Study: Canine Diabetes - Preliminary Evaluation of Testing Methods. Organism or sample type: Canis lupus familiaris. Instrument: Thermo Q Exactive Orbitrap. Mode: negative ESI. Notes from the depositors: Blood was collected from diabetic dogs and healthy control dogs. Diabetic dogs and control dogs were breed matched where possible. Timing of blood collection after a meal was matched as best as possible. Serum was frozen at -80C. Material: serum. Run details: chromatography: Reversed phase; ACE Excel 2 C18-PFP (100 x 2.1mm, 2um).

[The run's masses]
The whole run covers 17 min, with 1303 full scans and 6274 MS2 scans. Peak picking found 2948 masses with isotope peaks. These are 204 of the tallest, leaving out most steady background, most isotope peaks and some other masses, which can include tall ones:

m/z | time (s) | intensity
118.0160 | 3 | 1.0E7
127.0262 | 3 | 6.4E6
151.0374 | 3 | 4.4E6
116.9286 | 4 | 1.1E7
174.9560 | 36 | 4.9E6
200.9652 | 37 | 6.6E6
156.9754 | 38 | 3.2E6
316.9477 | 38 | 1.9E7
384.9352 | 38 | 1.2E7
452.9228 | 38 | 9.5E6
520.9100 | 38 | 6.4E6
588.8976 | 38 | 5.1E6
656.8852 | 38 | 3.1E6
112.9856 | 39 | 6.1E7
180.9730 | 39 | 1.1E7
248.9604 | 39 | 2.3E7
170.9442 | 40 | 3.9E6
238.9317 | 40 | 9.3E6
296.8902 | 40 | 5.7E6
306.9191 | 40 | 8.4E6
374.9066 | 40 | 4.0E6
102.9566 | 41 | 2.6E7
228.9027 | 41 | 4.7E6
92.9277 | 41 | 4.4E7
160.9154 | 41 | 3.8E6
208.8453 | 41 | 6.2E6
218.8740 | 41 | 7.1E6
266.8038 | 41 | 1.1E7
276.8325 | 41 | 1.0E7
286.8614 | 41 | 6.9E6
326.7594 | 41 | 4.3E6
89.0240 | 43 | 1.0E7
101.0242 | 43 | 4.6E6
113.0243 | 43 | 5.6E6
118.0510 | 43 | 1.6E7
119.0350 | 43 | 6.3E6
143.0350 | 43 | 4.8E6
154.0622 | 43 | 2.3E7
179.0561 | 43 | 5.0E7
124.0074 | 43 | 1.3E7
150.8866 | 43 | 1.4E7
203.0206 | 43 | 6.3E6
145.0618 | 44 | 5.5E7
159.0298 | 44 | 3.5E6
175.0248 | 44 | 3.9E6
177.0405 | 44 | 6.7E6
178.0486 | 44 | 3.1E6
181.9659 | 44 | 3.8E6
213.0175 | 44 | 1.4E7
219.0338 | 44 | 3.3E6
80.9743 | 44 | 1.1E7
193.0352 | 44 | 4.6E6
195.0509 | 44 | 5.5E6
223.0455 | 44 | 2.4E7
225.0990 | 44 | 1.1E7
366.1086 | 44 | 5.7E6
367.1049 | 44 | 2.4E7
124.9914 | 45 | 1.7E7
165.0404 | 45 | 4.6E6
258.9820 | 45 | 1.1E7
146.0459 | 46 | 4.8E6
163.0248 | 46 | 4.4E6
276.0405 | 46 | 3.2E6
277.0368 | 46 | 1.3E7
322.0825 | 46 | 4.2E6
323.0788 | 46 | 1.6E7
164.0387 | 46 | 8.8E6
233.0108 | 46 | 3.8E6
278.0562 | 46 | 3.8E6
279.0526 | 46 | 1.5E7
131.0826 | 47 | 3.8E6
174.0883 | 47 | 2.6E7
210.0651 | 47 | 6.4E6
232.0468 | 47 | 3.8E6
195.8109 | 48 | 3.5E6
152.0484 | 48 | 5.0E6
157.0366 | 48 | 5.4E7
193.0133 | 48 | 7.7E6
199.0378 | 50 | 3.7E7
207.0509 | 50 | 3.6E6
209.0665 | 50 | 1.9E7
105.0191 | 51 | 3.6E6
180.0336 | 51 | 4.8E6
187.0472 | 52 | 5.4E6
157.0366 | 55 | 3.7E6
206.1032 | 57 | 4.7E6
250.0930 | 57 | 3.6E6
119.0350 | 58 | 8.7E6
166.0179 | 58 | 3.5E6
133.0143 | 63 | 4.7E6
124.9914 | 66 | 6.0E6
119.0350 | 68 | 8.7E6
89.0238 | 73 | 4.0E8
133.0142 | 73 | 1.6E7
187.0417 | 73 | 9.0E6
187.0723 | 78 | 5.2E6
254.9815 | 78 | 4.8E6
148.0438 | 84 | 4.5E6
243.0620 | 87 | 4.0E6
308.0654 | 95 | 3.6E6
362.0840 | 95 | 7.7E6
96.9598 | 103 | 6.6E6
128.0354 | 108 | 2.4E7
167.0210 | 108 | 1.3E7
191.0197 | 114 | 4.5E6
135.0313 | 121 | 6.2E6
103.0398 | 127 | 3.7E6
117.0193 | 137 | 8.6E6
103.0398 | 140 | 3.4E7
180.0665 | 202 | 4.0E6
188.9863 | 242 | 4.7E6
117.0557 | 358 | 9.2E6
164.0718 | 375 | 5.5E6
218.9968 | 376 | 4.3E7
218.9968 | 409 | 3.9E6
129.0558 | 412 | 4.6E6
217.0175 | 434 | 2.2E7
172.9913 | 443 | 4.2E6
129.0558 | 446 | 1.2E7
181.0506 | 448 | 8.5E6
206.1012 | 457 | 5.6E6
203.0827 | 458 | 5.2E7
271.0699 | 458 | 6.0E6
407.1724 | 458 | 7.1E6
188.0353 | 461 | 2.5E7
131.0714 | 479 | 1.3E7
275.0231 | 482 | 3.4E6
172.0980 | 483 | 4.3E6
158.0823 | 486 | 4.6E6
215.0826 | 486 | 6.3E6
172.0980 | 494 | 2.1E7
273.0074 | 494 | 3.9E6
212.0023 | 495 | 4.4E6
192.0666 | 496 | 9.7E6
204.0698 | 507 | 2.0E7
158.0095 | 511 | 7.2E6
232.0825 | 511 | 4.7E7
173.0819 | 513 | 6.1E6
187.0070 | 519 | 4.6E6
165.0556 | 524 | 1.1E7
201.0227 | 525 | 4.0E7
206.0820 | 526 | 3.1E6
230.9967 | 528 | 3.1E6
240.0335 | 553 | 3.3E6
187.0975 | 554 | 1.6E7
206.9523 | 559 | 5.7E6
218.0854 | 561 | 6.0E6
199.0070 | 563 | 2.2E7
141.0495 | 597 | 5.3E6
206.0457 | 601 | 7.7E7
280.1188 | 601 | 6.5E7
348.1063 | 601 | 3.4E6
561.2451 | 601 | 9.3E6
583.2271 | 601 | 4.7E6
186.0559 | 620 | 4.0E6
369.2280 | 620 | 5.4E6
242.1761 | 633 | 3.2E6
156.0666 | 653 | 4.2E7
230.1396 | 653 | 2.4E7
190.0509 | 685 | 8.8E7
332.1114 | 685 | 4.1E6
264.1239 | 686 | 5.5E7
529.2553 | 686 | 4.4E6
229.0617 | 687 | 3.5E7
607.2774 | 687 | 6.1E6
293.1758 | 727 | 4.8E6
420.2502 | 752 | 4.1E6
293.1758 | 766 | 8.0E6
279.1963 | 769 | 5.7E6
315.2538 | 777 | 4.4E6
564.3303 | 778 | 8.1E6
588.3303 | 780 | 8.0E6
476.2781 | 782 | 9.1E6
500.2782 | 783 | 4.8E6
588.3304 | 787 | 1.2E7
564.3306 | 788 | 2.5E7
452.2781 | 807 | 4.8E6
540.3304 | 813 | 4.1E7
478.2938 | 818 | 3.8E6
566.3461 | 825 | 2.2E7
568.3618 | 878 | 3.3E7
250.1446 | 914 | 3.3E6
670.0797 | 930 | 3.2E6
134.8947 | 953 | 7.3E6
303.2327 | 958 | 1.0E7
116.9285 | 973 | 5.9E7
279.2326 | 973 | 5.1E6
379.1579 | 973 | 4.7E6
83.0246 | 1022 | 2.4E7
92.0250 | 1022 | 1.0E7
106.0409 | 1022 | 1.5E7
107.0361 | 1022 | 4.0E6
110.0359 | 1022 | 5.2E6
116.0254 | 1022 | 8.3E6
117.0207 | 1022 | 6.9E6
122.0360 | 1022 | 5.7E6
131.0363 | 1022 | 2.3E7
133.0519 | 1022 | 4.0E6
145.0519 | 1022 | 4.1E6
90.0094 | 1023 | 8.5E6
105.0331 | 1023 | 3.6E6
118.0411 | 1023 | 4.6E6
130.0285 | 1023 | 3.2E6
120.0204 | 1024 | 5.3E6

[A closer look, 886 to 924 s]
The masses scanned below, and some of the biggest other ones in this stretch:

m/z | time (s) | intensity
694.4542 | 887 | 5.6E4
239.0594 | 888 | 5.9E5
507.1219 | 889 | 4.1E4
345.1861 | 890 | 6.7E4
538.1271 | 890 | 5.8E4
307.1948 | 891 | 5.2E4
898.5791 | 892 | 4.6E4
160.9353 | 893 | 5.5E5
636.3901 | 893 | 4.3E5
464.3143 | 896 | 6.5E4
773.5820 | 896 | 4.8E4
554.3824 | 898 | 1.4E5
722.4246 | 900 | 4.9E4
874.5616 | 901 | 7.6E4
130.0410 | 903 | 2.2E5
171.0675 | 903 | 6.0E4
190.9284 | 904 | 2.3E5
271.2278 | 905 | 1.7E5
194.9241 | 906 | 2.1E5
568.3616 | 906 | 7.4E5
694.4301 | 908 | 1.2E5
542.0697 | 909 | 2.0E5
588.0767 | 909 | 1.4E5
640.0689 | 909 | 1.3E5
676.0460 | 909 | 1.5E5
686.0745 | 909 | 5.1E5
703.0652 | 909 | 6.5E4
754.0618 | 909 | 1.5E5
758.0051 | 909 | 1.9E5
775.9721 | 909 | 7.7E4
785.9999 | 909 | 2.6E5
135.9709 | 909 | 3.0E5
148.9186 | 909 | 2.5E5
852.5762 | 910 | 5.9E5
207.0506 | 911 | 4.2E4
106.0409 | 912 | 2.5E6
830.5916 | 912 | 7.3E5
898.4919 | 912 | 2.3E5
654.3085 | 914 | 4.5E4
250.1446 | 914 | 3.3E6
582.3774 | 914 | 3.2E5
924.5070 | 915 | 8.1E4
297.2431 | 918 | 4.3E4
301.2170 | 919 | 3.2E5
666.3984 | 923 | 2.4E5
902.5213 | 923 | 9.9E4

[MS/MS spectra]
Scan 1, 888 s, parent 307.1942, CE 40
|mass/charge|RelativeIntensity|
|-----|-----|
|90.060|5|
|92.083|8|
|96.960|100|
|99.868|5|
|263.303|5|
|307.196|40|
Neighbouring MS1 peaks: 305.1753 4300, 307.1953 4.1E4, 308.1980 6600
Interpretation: Tentative formulas, best first: C15H31O4S- 0.09.

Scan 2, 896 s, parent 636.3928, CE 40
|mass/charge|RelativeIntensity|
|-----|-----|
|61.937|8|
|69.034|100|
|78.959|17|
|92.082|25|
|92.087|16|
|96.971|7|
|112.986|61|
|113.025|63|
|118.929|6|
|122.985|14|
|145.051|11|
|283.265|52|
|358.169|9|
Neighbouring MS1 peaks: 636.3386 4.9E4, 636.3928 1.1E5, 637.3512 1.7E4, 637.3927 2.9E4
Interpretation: No annotation.

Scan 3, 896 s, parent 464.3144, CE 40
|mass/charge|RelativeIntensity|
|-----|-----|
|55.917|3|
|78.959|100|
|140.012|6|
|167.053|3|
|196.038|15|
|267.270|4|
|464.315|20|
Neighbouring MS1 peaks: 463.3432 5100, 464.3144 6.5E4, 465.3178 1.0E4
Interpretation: C23H47NO6P-; most likely C23H48NO6P as [M-H]-. No structure assigned.

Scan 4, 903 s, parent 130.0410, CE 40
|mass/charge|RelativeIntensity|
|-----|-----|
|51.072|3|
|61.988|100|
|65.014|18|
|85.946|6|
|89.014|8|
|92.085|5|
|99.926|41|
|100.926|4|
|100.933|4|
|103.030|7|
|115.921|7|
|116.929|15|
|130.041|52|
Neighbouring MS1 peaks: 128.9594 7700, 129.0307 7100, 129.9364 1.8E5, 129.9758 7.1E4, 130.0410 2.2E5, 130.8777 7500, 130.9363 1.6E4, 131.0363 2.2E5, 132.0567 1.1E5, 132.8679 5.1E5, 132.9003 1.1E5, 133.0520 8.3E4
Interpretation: Best ion formula, uncertain: C7H4N3-. Much of the strong signal is not assigned to this ion. The spectrum may be mixed.

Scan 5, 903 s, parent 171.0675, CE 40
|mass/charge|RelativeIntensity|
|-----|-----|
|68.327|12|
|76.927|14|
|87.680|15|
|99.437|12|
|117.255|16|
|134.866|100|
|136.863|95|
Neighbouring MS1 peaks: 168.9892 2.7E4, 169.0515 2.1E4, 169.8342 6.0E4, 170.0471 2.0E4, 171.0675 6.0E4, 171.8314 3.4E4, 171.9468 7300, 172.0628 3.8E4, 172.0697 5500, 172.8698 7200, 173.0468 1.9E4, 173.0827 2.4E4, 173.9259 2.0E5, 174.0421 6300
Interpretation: Likely inorganic or metal-containing ion. This scan alone may not settle the call.

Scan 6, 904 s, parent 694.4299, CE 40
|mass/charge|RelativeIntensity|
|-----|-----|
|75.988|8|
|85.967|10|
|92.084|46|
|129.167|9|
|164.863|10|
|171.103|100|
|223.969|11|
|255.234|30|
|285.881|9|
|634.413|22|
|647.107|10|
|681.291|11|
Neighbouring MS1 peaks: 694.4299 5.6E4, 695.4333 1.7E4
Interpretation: A weak lead: PC 25:1;O, C33H64NO9P, [M+HCOO]-. This scan alone may not settle the call.

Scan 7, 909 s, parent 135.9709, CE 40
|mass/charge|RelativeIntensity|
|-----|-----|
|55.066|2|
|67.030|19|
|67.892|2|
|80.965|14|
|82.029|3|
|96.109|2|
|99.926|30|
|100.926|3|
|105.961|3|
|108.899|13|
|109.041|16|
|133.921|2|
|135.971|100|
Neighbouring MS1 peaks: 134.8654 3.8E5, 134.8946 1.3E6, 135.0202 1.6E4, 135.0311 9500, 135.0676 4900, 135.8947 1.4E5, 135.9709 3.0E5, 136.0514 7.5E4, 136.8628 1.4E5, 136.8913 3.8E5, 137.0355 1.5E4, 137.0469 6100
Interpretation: C2H2NO4S-; most likely C2H3NO4S as [M-H]-. No structure assigned.

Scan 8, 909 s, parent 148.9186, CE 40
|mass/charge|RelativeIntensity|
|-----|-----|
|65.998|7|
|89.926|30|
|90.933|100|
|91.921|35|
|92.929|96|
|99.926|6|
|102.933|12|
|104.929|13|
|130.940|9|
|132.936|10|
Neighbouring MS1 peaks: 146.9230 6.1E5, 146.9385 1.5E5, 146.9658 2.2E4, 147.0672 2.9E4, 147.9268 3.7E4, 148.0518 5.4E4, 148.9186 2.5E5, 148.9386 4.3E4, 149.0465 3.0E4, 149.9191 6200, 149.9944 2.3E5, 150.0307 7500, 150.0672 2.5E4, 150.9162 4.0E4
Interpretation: Likely inorganic or metal-containing ion.

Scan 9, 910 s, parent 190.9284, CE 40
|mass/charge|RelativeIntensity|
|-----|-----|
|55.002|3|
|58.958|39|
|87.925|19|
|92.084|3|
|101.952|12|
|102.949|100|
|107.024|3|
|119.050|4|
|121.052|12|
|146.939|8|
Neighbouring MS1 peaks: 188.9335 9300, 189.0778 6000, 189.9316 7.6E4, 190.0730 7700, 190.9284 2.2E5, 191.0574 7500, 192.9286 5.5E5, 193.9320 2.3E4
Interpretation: Likely inorganic or metal-containing ion.

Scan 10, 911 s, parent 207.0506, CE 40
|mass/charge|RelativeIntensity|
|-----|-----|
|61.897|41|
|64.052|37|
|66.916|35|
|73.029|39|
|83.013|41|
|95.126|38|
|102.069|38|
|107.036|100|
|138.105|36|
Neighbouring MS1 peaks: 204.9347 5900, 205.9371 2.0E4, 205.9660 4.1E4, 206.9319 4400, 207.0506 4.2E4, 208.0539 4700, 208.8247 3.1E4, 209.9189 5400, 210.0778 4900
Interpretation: Composition C7H11O7-; not identified further. This scan alone may not settle the call.

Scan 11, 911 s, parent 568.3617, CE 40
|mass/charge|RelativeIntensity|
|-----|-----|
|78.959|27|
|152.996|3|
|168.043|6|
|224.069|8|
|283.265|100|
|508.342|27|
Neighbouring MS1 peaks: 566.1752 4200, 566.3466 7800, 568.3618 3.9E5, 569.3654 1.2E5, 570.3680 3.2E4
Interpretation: [M+HCOO]- of LPC 18:0, C26H54NO7P (rule-based lipid annotation).

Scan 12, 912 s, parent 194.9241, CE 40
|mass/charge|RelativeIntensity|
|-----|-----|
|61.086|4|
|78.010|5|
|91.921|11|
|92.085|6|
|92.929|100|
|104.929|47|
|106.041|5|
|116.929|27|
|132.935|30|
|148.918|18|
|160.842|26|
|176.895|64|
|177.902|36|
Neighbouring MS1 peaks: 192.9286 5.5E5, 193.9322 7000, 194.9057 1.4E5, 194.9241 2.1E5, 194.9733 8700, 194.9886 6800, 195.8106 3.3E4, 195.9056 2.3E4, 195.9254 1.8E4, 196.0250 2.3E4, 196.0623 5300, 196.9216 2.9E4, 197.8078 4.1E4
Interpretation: Likely inorganic or metal-containing ion.

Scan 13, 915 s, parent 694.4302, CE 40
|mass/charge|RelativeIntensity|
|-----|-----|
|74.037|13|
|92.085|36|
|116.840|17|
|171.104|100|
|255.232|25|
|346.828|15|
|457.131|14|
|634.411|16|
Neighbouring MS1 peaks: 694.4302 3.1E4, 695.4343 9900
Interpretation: Likely the lipid PC 25:1;O (C33H64NO9P, [M+HCOO]-).

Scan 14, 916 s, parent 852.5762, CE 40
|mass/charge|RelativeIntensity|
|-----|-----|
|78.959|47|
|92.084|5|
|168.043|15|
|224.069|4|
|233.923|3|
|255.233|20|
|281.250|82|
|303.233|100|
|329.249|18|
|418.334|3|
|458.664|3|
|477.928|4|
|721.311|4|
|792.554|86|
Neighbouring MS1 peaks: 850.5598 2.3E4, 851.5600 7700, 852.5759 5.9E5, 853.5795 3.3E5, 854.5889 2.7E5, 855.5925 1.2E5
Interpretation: PC 18:1_20:4, C46H82NO8P, [M+HCOO]-; phosphatidylcholine by its class-specific fragments.

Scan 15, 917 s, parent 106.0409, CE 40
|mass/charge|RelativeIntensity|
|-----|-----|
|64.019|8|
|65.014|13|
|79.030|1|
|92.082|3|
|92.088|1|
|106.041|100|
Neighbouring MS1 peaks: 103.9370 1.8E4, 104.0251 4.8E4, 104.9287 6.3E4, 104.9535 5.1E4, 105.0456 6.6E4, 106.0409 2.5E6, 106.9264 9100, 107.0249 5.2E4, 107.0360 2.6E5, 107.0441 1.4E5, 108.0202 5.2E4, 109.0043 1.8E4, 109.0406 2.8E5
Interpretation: C5H4N3-; most likely C5H5N3 as [M-H]-. No structure assigned.
Ranked candidates for C5H5N3 [M-H]-:
- 2-(1-aminoethylidene)propanedinitrile, CC(N)=C(C#N)C#N (0.06)
- CC(CC#N)=NC#N (in silico) (0.05)
- something else (0.89)

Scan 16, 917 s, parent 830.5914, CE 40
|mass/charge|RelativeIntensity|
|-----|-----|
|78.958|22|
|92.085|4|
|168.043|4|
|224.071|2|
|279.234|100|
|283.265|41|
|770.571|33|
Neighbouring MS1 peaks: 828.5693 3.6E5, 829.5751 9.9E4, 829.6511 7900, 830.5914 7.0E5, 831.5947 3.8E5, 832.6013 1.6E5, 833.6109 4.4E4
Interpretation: Fragments are those of a phosphatidylcholine. Mass fits PC 18:0_18:2, C44H84NO8P, as [M+HCOO]-.

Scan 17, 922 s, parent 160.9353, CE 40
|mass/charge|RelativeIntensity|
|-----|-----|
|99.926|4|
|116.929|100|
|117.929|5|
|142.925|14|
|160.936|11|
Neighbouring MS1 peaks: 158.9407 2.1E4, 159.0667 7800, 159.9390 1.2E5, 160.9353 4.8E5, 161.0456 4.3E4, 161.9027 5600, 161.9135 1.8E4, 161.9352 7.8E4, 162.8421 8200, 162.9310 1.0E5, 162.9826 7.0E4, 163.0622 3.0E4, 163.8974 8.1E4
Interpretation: Likely inorganic or metal-containing ion.

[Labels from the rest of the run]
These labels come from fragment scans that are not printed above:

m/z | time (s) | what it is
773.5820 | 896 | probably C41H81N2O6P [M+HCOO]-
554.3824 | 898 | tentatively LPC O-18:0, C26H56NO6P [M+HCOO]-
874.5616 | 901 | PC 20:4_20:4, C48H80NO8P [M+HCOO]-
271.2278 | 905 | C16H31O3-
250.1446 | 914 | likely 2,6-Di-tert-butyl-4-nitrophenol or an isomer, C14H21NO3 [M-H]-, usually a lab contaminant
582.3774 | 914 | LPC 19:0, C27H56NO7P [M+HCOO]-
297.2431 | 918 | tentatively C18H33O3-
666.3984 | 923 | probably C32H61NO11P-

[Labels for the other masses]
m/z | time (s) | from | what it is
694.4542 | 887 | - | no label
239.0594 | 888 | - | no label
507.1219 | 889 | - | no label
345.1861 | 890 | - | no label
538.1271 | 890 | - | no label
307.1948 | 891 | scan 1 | no label
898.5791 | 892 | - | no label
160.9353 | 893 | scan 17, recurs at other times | probably an inorganic or metal-containing ion (perhaps background, or a peak's tail)
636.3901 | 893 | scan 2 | no label
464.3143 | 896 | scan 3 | probably C23H48NO6P [M-H]-
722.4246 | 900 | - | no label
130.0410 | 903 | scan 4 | tentatively C7H4N3- (the spectrum may be mixed)
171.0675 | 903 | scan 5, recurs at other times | probably an inorganic or metal-containing ion (perhaps background, or a peak's tail)
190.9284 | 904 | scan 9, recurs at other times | probably an inorganic or metal-containing ion (perhaps background, or a peak's tail)
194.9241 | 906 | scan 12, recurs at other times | probably an inorganic or metal-containing ion (perhaps background, or a peak's tail)
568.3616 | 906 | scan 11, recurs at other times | LPC 18:0, C26H54NO7P [M+HCOO]- (perhaps background, or a peak's tail)
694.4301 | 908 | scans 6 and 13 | likely PC 25:1;O, C33H64NO9P [M+HCOO]-
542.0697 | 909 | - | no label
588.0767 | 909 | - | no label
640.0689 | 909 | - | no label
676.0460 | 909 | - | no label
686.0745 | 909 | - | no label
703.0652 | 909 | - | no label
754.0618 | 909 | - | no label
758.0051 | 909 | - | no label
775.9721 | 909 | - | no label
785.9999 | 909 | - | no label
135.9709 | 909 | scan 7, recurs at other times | probably C2H3NO4S [M-H]- (perhaps background, or a peak's tail)
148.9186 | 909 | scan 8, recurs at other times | probably an inorganic or metal-containing ion (perhaps background, or a peak's tail)
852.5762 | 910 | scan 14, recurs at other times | PC 18:1_20:4, C46H82NO8P [M+HCOO]- (perhaps background, or a peak's tail)
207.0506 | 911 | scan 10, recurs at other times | probably C7H11O7- (perhaps background, or a peak's tail)
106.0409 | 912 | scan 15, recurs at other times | probably C5H5N3 [M-H]- (perhaps background, or a peak's tail)
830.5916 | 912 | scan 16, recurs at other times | PC 18:0_18:2, C44H84NO8P [M+HCOO]- (perhaps background, or a peak's tail)
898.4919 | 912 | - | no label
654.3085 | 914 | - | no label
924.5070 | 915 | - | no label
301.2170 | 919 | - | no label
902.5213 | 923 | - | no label